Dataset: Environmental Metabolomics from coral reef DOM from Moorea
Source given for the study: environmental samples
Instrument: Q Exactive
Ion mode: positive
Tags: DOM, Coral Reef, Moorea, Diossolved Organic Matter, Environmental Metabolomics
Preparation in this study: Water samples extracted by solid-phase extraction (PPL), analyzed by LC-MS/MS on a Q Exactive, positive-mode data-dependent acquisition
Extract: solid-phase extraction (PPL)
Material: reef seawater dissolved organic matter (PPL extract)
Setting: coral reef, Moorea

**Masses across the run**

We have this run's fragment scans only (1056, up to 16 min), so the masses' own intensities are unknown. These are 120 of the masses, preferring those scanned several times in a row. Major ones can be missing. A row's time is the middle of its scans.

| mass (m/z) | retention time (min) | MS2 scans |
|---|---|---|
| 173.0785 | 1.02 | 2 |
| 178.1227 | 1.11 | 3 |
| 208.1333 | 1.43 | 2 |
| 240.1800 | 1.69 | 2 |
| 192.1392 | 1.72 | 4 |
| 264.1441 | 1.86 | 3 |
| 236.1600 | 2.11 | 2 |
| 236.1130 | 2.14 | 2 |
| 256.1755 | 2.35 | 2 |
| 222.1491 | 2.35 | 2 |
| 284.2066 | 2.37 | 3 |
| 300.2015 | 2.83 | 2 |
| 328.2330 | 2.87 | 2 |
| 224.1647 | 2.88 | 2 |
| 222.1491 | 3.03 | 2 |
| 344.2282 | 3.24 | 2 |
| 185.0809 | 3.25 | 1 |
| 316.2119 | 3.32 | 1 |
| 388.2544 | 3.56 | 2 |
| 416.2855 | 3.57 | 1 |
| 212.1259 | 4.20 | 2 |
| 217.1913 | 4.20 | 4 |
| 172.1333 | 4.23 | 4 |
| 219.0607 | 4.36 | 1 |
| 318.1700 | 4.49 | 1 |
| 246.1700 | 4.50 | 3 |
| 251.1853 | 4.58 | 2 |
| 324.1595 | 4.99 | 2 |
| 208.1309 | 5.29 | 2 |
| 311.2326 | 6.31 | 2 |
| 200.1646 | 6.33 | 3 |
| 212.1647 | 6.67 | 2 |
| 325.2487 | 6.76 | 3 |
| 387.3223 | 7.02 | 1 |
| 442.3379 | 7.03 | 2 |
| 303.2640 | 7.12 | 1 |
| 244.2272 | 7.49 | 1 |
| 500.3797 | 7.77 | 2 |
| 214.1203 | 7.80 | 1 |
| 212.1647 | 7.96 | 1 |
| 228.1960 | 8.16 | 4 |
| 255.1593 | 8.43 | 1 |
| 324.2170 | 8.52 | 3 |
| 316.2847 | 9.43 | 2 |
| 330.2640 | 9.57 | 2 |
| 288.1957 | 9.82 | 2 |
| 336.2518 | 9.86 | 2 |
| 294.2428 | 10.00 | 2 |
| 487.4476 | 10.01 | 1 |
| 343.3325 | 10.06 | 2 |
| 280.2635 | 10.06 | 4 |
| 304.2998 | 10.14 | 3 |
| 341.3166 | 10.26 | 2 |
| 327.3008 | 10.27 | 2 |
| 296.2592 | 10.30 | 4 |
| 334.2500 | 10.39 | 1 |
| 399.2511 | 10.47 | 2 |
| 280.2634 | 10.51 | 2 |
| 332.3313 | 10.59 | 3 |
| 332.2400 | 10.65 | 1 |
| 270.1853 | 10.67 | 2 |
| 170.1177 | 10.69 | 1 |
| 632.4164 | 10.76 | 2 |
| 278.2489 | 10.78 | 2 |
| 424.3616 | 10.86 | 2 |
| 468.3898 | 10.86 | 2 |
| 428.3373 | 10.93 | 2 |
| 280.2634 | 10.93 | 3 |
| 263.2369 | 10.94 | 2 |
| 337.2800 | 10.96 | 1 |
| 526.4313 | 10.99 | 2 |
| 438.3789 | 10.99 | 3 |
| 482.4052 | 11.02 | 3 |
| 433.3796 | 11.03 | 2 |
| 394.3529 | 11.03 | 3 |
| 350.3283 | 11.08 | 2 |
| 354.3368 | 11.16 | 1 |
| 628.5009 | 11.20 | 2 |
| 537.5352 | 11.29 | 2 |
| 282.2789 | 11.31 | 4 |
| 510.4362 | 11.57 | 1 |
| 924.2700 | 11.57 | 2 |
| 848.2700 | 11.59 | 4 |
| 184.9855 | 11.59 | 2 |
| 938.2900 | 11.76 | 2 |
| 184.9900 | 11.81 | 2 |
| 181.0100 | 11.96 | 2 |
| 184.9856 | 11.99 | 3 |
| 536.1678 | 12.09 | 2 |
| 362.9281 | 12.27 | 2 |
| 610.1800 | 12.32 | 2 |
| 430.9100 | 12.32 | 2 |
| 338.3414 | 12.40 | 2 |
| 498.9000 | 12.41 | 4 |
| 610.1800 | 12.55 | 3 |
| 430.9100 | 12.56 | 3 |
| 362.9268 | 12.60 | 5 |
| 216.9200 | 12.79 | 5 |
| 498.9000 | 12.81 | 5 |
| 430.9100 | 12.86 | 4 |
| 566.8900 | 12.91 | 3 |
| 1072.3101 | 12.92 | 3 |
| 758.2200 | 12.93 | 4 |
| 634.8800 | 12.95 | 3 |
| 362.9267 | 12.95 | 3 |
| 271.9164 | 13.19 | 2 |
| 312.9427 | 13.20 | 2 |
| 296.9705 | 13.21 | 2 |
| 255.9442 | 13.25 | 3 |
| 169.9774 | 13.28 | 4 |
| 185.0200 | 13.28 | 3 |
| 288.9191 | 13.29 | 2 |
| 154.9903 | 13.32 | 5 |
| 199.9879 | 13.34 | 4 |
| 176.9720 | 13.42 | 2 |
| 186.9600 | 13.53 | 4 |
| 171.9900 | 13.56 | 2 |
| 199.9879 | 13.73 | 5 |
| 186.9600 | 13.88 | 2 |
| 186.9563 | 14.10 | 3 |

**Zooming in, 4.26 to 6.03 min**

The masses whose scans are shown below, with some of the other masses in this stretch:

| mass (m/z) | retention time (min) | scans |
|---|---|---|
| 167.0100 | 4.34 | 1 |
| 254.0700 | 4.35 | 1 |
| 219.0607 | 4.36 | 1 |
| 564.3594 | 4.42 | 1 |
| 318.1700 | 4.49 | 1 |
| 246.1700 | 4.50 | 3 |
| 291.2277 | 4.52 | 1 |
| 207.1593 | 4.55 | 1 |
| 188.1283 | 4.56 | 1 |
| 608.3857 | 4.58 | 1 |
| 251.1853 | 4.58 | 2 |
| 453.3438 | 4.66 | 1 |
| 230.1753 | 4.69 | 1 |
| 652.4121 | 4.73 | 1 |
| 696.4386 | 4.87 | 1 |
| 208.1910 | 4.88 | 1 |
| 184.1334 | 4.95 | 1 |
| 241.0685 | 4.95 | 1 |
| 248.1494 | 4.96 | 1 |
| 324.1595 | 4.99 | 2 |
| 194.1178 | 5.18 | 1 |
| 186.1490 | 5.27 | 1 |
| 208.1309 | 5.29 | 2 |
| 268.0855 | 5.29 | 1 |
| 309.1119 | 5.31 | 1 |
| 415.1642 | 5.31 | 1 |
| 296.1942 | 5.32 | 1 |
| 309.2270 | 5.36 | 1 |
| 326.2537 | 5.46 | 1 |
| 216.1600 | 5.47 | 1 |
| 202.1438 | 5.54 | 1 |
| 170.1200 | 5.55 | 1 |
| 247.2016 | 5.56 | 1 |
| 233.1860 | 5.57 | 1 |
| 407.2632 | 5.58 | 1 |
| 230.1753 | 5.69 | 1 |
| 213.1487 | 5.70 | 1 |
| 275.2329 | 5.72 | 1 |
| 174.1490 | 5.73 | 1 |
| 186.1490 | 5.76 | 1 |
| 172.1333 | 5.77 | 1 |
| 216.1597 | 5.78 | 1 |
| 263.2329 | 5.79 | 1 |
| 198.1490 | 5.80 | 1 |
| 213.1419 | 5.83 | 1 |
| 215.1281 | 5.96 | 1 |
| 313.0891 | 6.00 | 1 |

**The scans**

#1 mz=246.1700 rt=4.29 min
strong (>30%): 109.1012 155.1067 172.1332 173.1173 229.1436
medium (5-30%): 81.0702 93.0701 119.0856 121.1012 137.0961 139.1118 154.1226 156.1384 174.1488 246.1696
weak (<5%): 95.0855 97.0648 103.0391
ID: Composition C12H24NO4+; not identified further. Confidence 1.00.
Annotated peaks:
  81.0702 C6H9+
  93.0701 C7H9+
  95.0855 C7H11+
  103.0391 C4H7O3+
  109.1012 C8H13+
  119.0856 C9H11+
  121.1012 C9H13+
  137.0961 C9H13O+
  139.1118 C9H15O+
  154.1226 C9H16NO+ (loss of C3H8O3)
  155.1067 C9H15O2+ (loss of C3H9NO2)
  156.1384 C9H18NO+ (loss of C3H6O3)
  172.1332 C9H18NO2+ (loss of C3H6O2)
  173.1173 C9H17O3+ (loss of C3H7NO)
  174.1488 C9H20NO2+ (loss of C3H4O2)
  229.1436 C12H21O4+ (loss of NH3)
  246.1696 C12H24NO4+ precursor

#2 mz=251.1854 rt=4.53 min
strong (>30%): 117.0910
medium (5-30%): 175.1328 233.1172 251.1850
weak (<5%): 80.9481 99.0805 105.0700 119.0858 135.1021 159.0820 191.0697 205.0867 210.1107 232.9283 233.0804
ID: C12H27O5+; most likely C12H26O5 as [M+H]+. No structure assigned. Confidence 0.97.
Structure candidates for C12H26O5 [M+H]+, most likely first:
  0.29 CC(O)COCC(C)OC(C)COCC(C)O
  0.18 Tetrapropylene glycol, CC(O)COC(C)COC(C)COC(C)CO
  0.17 CC(O)COC(C)COCC(C)OCC(C)O
  0.09 1-[2-[2-(2-hydroxypropoxy)propoxy]propoxy]propan-2-ol, CC(O)COCC(C)OCC(C)OCC(C)O
  0.09 3-[3-[3-(3-hydroxypropoxy)propoxy]propoxy]propan-1-ol, OCCCOCCCOCCCOCCCO
  0.18 something else
Annotated peaks:
  117.0910 C6H13O2+
  175.1328 C9H19O3+ (loss of C3H8O2)
  251.1850 C12H27O5+ precursor

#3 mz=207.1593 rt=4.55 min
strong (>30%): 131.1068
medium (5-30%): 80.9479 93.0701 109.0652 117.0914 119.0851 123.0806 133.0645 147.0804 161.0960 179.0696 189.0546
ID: C10H23O4+; most likely C10H22O4 as [M+H]+. No structure assigned. Confidence 0.94. Likely class: Organooxygen compounds.
Structure candidates for C10H22O4 [M+H]+, most likely first:
  0.16 COCC(C)OCC(C)OCC(C)O
  0.04 3-[3-(3-methoxypropoxy)propoxy]propan-1-ol, COCCCOCCCOCCCO
  0.80 something else
Annotated peaks:
  93.0701 C7H9+
  109.0652 C7H9O+
  117.0914 C6H13O2+ (loss of C4H10O2)
  119.0851 C9H11+
  123.0806 C8H11O+
  131.1068 C7H15O2+ (loss of C3H8O2)

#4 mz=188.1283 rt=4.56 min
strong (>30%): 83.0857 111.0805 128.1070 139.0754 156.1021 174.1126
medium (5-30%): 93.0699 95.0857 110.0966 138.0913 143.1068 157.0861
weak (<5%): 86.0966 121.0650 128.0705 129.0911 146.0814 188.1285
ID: C9H18NO3+; most likely C9H17NO3 as [M+H]+. No structure assigned. Confidence 0.93. Likely class: Fatty Acyls.
Structure candidates for C9H17NO3 [M+H]+, most likely first:
  0.35 methyl 8-amino-8-oxooctanoate, COC(=O)CCCCCCC(N)=O
  0.04 9-amino-9-oxononanoic acid, NC(=O)CCCCCCCC(=O)O
  0.61 something else
Annotated peaks:
  83.0857 C6H11+
  86.0966 C5H12N+
  93.0699 C7H9+
  95.0857 C7H11+ (loss of C2H7NO3)
  110.0966 C7H12N+ (loss of C2H6O3)
  111.0805 C7H11O+ (loss of C2H7NO2)
  121.0650 C8H9O+
  128.0705 C6H10NO2+ (loss of C3H8O)
  128.1070 C7H14NO+ (loss of C2H4O2)
  129.0911 C7H13O2+ (loss of C2H5NO)
  138.0913 C8H12NO+
  139.0754 C8H11O2+
  143.1068 C8H15O2+ (loss of CH3NO)
  156.1021 C8H14NO2+ (loss of CH4O)
  157.0861 C8H13O3+ (loss of CH5N)
  174.1126 C8H16NO3+ (loss of CH2)
  188.1285 C9H18NO3+ precursor

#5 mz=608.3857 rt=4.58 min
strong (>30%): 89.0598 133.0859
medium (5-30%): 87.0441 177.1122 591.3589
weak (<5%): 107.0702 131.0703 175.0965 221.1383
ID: Formula C26H54O14, ion [M+NH4]+. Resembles HO-PEG13-OH (O(CCOCCOCCO)CCOCCOCCOCCOCCOCCOCCOCCOCCOCCO) but not peak for peak; possibly an isomer.
Annotated peaks:
  87.0441 C4H7O2+
  89.0598 C4H9O2+
  133.0859 C6H13O3+
  177.1122 C8H17O4+
  221.1383 C10H21O5+

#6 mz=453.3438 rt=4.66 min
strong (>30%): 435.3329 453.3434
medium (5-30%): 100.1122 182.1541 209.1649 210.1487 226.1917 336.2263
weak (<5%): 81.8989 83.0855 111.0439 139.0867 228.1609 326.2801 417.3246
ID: Composition C24H45N4O4+; not identified further. Confidence 1.00. Likely class: Lactams.
Annotated peaks:
  100.1122 C6H14N+
  182.1541 C11H20NO+
  209.1649 C12H21N2O+
  210.1487 C12H20NO2+
  226.1917 C12H24N3O+
  326.2801 C18H36N3O2+
  435.3329 C24H43N4O3+ (loss of H2O)
  453.3434 C24H45N4O4+ precursor

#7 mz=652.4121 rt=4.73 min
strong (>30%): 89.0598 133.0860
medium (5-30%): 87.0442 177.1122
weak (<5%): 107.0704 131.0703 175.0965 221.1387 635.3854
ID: Tentative: HO-PEG14-OH (C28H58O15, [M+NH4]+), OCCOCCOCCOCCOCCOCCOCCOCCOCCOCCOCCOCCOCCOCCO, or a close isomer.
Annotated peaks:
  87.0442 C4H7O2+
  89.0598 C4H9O2+
  131.0703 C6H11O3+
  133.0860 C6H13O3+
  175.0965 C8H15O4+
  177.1122 C8H17O4+
  221.1387 C10H21O5+
  635.3854 C28H59O15+ (loss of NH3)

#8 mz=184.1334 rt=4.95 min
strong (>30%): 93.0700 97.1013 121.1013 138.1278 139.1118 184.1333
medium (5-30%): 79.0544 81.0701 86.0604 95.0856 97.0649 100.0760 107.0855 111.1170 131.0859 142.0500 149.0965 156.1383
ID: Composition C10H18NO2+; not identified further. Confidence 1.00.
Annotated peaks:
  79.0544 C6H7+
  81.0701 C6H9+
  86.0604 C4H8NO+ (loss of C6H10O)
  93.0700 C7H9+ (loss of C3H9NO2)
  95.0856 C7H11+ (loss of C3H7NO2)
  97.0649 C6H9O+ (loss of C4H9NO)
  97.1013 C7H13+ (loss of C3H5NO2)
  100.0760 C5H10NO+ (loss of C5H8O)
  107.0855 C8H11+ (loss of C2H7NO2)
  111.1170 C8H15+ (loss of C2H3NO2)
  121.1013 C9H13+ (loss of CH5NO2)
  131.0859 C10H11+ (loss of 2 H2O + NH3)
  138.1278 C9H16N+ (loss of CH2O2)
  139.1118 C9H15O+ (loss of CH3NO)
  149.0965 C10H13O+ (loss of H2O + NH3)
  156.1383 C9H18NO+ (loss of CO)
  184.1333 C10H18NO2+ precursor

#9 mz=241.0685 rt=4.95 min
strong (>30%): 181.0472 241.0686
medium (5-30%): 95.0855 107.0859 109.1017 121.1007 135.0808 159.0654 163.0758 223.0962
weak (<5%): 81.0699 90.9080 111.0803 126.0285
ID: triacetin, CC(=O)OCC(COC(C)=O)OC(C)=O or a close isomer (C9H14O6, [M+Na]+). Confidence 0.92.
Structure candidates for C9H14O6 [M+Na]+, most likely first:
  0.43 triacetin, CC(=O)OCC(COC(C)=O)OC(C)=O
  0.57 something else
Annotated peaks:
  81.0699 C6H9+
  95.0855 C7H11+
  111.0803 C7H11O+
  159.0654 C7H11O4+ (loss of C2H3NaO2)
  181.0472 C7H10NaO4+ (loss of C2H4O2)
  241.0686 C9H14NaO6+ precursor

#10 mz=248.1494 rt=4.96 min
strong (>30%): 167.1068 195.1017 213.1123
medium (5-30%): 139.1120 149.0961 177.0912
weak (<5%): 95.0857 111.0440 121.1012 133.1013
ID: C11H22NO5+; most likely C11H18O5 as [M+NH4]+. No structure assigned. Confidence 0.99.
Structure candidates for C11H18O5 [M+NH4]+, most likely first:
  0.13 4-oxoundecanedioic acid, O=C(O)CCCCCCC(=O)CCC(=O)O (in silico)
  0.04 6-oxoundecanedioic acid, O=C(O)CCCCC(=O)CCCCC(=O)O
  0.03 5-oxoundecanedioic acid, O=C(O)CCCCCC(=O)CCCC(=O)O
  0.80 something else
Annotated peaks:
  139.1120 C9H15O+
  149.0961 C10H13O+
  167.1068 C10H15O2+
  177.0912 C11H13O2+
  195.1017 C11H15O3+ (loss of 2 H2O + NH3)
  213.1123 C11H17O4+ (loss of H2O + NH3)

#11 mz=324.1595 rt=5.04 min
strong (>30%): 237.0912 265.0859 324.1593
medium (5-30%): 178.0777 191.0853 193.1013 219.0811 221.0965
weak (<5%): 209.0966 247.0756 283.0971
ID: Composition C20H22NO3+; not identified further. Confidence 1.00.
Annotated peaks:
  178.0777 C14H10+•
  191.0853 C15H11+
  193.1013 C15H13+
  219.0811 C16H11O+
  221.0965 C16H13O+
  237.0912 C16H13O2+ (loss of C4H9NO)
  247.0756 C17H11O2+
  265.0859 C17H13O3+ (loss of C3H9N)
  324.1593 C20H22NO3+ precursor

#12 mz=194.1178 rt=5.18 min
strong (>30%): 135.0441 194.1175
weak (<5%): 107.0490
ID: Composition C11H16NO2+; not identified further. Confidence 0.99.
Annotated peaks:
  107.0490 C7H7O+ (loss of C4H9NO)
  135.0441 C8H7O2+ (loss of C3H9N)
  194.1175 C11H16NO2+ precursor

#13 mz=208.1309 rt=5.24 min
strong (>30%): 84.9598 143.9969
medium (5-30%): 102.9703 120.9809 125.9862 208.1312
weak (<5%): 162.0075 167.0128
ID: Composition C10H19NNaO2+; not identified further. Another ion of the same compound would help confirm this. Much of the strong signal is not assigned to this ion.

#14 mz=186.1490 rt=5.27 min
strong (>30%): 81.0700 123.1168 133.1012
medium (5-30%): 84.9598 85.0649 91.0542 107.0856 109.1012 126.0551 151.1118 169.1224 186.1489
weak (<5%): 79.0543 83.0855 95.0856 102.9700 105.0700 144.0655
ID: Composition C10H20NO2+; not identified further. Confidence 1.00.
Annotated peaks:
  79.0543 C6H7+
  81.0700 C6H9+
  83.0855 C6H11+
  85.0649 C5H9O+
  91.0542 C7H7+
  95.0856 C7H11+ (loss of C3H9NO2)
  107.0856 C8H11+
  109.1012 C8H13+ (loss of C2H7NO2)
  123.1168 C9H15+ (loss of CH5NO2)
  133.1012 C10H13+ (loss of 2 H2O + NH3)
  151.1118 C10H15O+ (loss of H2O + NH3)
  169.1224 C10H17O2+ (loss of NH3)
  186.1489 C10H20NO2+ precursor

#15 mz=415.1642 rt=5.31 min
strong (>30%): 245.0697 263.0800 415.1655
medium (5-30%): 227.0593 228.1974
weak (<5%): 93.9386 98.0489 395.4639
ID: Candidate ion formulas, none certain: C16H33O8P2+ 0.14. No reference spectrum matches.

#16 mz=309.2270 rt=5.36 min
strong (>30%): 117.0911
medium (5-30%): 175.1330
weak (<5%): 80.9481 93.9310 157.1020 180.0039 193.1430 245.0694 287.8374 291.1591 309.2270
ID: C15H33O6+; most likely C15H32O6 as [M+H]+. No structure assigned. Confidence 0.96. Likely class: Organooxygen compounds.
Structure candidates for C15H32O6 [M+H]+, most likely first:
  0.20 PPG (5), CC(O)COC(C)COC(C)COC(C)COC(C)CO
  0.10 OCCCOCCCOCCCOCCCOCCCO
  0.08 CC(O)COCC(C)OC(C)COCC(C)OC(C)CO
  0.05 CC(O)COC(C)COCC(C)OCC(C)OCC(C)O
  0.03 CC(O)COCC(C)OCC(C)OCC(C)OCC(C)O (in silico)
  0.54 something else
Annotated peaks:
  117.0911 C6H13O2+
  175.1330 C9H19O3+
  309.2270 C15H33O6+ precursor

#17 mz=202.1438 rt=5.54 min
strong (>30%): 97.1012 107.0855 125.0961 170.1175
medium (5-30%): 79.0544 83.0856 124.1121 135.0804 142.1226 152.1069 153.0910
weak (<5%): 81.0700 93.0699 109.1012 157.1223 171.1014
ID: Composition C10H20NO3+; not identified further. Confidence 1.00. Likely class: Fatty Acyls.
Annotated peaks:
  79.0544 C6H7+
  83.0856 C6H11+
  93.0699 C7H9+
  97.1012 C7H13+
  107.0855 C8H11+
  124.1121 C8H14N+ (loss of C2H6O3)
  125.0961 C8H13O+ (loss of C2H7NO2)
  135.0804 C9H11O+
  142.1226 C8H16NO+ (loss of C2H4O2)
  152.1069 C9H14NO+
  153.0910 C9H13O2+
  170.1175 C9H16NO2+ (loss of CH4O)

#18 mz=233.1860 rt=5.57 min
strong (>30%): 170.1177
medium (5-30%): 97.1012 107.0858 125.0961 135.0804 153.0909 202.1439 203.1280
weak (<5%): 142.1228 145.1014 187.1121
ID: C11H25N2O3+; most likely C11H21NO3 as [M+NH4]+. No structure assigned. Confidence 0.83.
Structure candidates for C11H21NO3 [M+NH4]+, most likely first:
  0.11 ethyl 9-amino-9-oxononanoate, CCOC(=O)CCCCCCCC(N)=O
  0.89 something else
Annotated peaks:
  97.1012 C7H13+
  107.0858 C8H11+
  125.0961 C8H13O+
  170.1177 C9H16NO2+
  202.1439 C10H20NO3+ (loss of CH5N)

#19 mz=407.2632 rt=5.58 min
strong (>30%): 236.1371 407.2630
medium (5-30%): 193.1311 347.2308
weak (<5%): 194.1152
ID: Ion formula probably C19H36N4NaO4+. Confidence 0.89.
Annotated peaks:
  193.1311 C9H18N2NaO+
  194.1152 C9H17NNaO2+
  236.1371 C10H19N3NaO2+
  347.2308 C18H32N2NaO3+ (loss of CH4N2O)
  407.2630 C19H36N4NaO4+ precursor

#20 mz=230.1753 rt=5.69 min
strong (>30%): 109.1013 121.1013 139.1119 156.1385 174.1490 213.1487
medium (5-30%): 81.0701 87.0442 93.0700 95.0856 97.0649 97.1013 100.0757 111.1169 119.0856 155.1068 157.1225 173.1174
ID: Composition C12H24NO3+; not identified further. Confidence 0.99.
Annotated peaks:
  81.0701 C6H9+
  87.0442 C4H7O2+
  93.0700 C7H9+
  95.0856 C7H11+
  97.0649 C6H9O+
  97.1013 C7H13+
  100.0757 C5H10NO+
  109.1013 C8H13+
  111.1169 C8H15+
  119.0856 C9H11+
  121.1013 C9H13+
  139.1119 C9H15O+ (loss of C3H9NO2)
  155.1068 C9H15O2+ (loss of C3H9NO)
  156.1385 C9H18NO+ (loss of C3H6O2)
  157.1225 C9H17O2+ (loss of C3H7NO)
  173.1174 C9H17O3+ (loss of C3H7N)
  174.1490 C9H20NO2+ (loss of C3H4O)
  213.1487 C12H21O3+ (loss of NH3)

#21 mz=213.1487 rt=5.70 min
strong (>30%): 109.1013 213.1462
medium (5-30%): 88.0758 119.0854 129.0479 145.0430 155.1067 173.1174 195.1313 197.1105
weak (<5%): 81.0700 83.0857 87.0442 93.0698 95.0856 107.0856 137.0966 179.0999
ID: Low-mass fragments fit 173.1174 C9H17O3+, 155.1067 C9H15O2+, 137.0966 C9H13O+, 109.1013 C8H13+, 107.0856 C8H11+, 95.0856 C7H11+, 93.0698 C7H9+, 87.0442 C4H7O2+, 83.0857 C6H11+, 81.0700 C6H9+. No formula scored well. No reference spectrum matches.

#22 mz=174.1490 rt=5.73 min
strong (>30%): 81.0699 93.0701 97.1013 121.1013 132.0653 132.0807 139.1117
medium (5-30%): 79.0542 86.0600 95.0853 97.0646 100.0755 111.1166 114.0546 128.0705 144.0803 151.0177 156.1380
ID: C9H20NO2+; most likely C9H19NO2 as [M+H]+. No structure assigned. Confidence 0.89.
Annotated peaks:
  79.0542 C6H7+
  81.0699 C6H9+
  86.0600 C4H8NO+ (loss of C5H12O)
  93.0701 C7H9+
  95.0853 C7H11+
  97.0646 C6H9O+
  97.1013 C7H13+ (loss of C2H7NO2)
  100.0755 C5H10NO+ (loss of C4H10O)
  111.1166 C8H15+ (loss of CH5NO2)
  121.1013 C9H13+ (loss of 2 H2O + NH3)
  139.1117 C9H15O+ (loss of H2O + NH3)
  156.1380 C9H18NO+ (loss of H2O)

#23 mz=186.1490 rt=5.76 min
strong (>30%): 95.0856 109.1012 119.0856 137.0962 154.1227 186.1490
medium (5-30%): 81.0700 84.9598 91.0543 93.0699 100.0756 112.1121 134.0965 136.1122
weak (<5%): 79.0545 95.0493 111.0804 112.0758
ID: Composition C10H20NO2+; not identified further. Confidence 1.00.
Annotated peaks:
  81.0700 C6H9+
  91.0543 C7H7+
  93.0699 C7H9+
  95.0856 C7H11+ (loss of C3H9NO2)
  100.0756 C5H10NO+ (loss of C5H10O)
  109.1012 C8H13+ (loss of C2H7NO2)
  112.1121 C7H14N+ (loss of C3H6O2)
  119.0856 C9H11+
  134.0965 C9H12N+
  136.1122 C9H14N+
  137.0962 C9H13O+
  154.1227 C9H16NO+ (loss of CH4O)
  186.1490 C10H20NO2+ precursor

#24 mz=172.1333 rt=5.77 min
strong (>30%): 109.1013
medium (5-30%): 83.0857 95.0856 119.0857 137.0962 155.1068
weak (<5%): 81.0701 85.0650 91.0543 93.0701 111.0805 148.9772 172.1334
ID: C9H18NO2+; most likely C9H14O2 as [M+NH4]+. No structure assigned. Confidence 0.83.
Annotated peaks:
  81.0701 C6H9+ (loss of C3H9NO2)
  83.0857 C6H11+ (loss of C3H7NO2)
  95.0856 C7H11+ (loss of C2H7NO2)
  109.1013 C8H13+ (loss of CH5NO2)
  119.0857 C9H11+ (loss of 2 H2O + NH3)
  137.0962 C9H13O+ (loss of H2O + NH3)
  155.1068 C9H15O2+ (loss of NH3)
  172.1334 C9H18NO2+ precursor

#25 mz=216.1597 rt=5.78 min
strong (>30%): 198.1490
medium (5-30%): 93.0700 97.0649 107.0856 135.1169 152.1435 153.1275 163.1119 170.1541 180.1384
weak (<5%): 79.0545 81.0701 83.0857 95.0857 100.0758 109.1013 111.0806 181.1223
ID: C11H22NO3+; most likely C11H21NO3 as [M+H]+. No structure assigned. Confidence 1.00.
Structure candidates for C11H21NO3 [M+H]+, most likely first:
  0.19 11-amino-11-oxoundecanoic acid, NC(=O)CCCCCCCCCC(=O)O (in silico)
  0.03 11-amino-2-oxoundecanoic acid, NCCCCCCCCCC(=O)C(=O)O
  0.78 something else
Annotated peaks:
  81.0701 C6H9+
  93.0700 C7H9+
  97.0649 C6H9O+
  107.0856 C8H11+
  135.1169 C10H15+
  152.1435 C10H18N+ (loss of CH2O2 + H2O)
  153.1275 C10H17O+ (loss of CH5NO2)
  163.1119 C11H15O+ (loss of 2 H2O + NH3)
  170.1541 C10H20NO+ (loss of CH2O2)
  180.1384 C11H18NO+ (loss of 2 H2O)
  198.1490 C11H20NO2+ (loss of H2O)

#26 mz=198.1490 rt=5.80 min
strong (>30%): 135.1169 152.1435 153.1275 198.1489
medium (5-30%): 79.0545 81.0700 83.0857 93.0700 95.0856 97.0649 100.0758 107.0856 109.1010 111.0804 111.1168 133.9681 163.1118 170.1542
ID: Elutes with scan 25, and together they fit one molecule, C11H21NO3, as [M+H]+ there and [M+H-H2O]+ here. So this ion is probably C11H20NO2+.
Annotated peaks:
  79.0545 C6H7+
  81.0700 C6H9+
  83.0857 C6H11+
  93.0700 C7H9+
  95.0856 C7H11+
  97.0649 C6H9O+
  100.0758 C5H10NO+ (loss of C6H10O)
  107.0856 C8H11+ (loss of C3H9NO2)
  109.1010 C8H13+ (loss of C3H7NO2)
  111.0804 C7H11O+ (loss of C4H9NO)
  111.1168 C8H15+ (loss of C3H5NO2)
  135.1169 C10H15+ (loss of CH5NO2)
  152.1435 C10H18N+ (loss of CH2O2)
  153.1275 C10H17O+ (loss of CH3NO)
  163.1118 C11H15O+ (loss of H2O + NH3)
  170.1542 C10H20NO+ (loss of CO)
  198.1489 C11H20NO2+ precursor

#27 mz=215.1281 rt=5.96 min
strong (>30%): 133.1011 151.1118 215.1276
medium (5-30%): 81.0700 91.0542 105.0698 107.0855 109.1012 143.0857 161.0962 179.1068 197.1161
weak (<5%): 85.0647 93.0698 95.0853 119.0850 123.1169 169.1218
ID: C11H18O4, [M+H]+: 2-Undecenedioic acid or an isomer (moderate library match). O=C(O)C=CCCCCCCCC(=O)O Shorthand FA 11:2;O2.
Annotated peaks:
  81.0700 C6H9+
  85.0647 C5H9O+
  91.0542 C7H7+
  93.0698 C7H9+
  105.0698 C8H9+
  107.0855 C8H11+
  109.1012 C8H13+
  123.1169 C9H15+ (loss of C2H4O4)
  133.1011 C10H13+
  151.1118 C10H15O+ (loss of CH2O2 + H2O)
  215.1276 C11H19O4+ precursor

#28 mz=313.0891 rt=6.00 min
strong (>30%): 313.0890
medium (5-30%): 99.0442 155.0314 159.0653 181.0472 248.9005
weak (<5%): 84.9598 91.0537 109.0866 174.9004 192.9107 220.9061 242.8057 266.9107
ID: C12H18NaO8+; most likely C12H18O8 as [M+Na]+. No structure assigned. Confidence 0.97.
Structure candidates for C12H18O8 [M+Na]+, most likely first:
  0.17 COC(=O)CCC(=O)OCCOC(=O)CCC(=O)OC
  0.11 2-(2-acetyloxypropanoyloxy)ethyl 2-acetyloxypropanoate, CC(=O)OC(C)C(=O)OCCOC(=O)C(C)OC(C)=O
  0.10 2,3-diacetyloxypropyl 2-acetyloxypropanoate, CC(=O)OCC(COC(=O)C(C)OC(C)=O)OC(C)=O
  0.09 2-(3-acetyloxypropanoyloxy)ethyl 3-acetyloxypropanoate, CC(=O)OCCC(=O)OCCOC(=O)CCOC(C)=O
  0.53 something else
Annotated peaks:
  91.0537 C7H7+
  99.0442 C5H7O2+
  155.0314 C5H8NaO4+
  159.0653 C7H11O4+
  181.0472 C7H10NaO4+
  313.0890 C12H18NaO8+ precursor

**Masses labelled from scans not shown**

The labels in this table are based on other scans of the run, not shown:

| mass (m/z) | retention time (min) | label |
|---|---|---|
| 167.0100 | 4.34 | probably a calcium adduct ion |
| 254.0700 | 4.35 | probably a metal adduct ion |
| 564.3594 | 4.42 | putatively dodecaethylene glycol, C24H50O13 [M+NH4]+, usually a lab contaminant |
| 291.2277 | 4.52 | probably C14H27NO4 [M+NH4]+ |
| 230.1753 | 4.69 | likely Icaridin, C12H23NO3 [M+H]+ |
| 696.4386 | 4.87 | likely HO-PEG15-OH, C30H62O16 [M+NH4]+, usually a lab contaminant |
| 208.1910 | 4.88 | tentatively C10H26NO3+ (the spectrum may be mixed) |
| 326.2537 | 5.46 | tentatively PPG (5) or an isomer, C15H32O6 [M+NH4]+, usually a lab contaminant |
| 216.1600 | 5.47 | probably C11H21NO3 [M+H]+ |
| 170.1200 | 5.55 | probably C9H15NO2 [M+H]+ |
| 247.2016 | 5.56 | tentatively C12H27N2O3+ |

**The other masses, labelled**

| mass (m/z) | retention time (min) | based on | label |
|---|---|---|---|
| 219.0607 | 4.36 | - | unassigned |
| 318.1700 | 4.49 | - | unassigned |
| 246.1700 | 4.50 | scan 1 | C12H24NO4+ |
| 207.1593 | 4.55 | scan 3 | probably C10H22O4 [M+H]+ |
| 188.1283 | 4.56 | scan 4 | probably C9H17NO3 [M+H]+ |
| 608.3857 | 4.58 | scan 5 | tentatively HO-PEG13-OH or an isomer, C26H54O14 [M+NH4]+, usually a lab contaminant |
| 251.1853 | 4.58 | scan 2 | probably C12H26O5 [M+H]+ |
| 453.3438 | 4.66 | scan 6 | C24H45N4O4+ |
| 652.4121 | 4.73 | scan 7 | tentatively HO-PEG14-OH or an isomer, C28H58O15 [M+NH4]+, usually a lab contaminant |
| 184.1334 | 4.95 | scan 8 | C10H18NO2+ |
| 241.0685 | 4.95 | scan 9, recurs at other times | triacetin or an isomer, C9H14O6 [M+Na]+ (perhaps background, or a peak's tail) |
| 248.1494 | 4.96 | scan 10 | probably C11H18O5 [M+NH4]+ |
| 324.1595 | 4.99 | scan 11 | C20H22NO3+ |
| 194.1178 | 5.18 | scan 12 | C11H16NO2+ |
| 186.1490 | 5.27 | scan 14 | C10H20NO2+ |
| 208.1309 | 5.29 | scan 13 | probably C10H19NNaO2+ (the spectrum may be mixed) |
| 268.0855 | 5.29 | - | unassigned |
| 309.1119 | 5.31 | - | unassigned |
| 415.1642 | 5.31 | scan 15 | unassigned |
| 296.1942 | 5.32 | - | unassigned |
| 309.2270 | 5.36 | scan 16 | probably C15H32O6 [M+H]+ |
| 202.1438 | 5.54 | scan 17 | C10H20NO3+ |
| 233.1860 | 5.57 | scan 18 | probably C11H21NO3 [M+NH4]+ |
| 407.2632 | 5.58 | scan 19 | tentatively C19H36N4NaO4+ |
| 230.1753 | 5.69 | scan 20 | C12H24NO3+ |
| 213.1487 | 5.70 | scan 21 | unassigned |
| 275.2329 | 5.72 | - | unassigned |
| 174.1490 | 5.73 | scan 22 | probably C9H19NO2 [M+H]+ |
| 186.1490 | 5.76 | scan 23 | C10H20NO2+ |
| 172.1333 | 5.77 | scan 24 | probably C9H14O2 [M+NH4]+ |
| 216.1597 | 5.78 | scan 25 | probably C11H21NO3 [M+H]+ |
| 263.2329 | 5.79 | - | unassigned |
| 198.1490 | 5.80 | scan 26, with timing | probably [M+H-H2O]+ of the molecule that gives 216.1597 (C11H21NO3) |
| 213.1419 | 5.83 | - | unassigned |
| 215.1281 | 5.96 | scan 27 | tentatively 2-Undecenedioic acid or an isomer, C11H18O4 [M+H]+ |
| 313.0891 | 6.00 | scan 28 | probably C12H18O8 [M+Na]+ |

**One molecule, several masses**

- At 5.78 min, 2 masses probably come from one molecule, C11H21NO3: 216.1597 [M+H]+ and 198.1490 [M+H-H2O]+.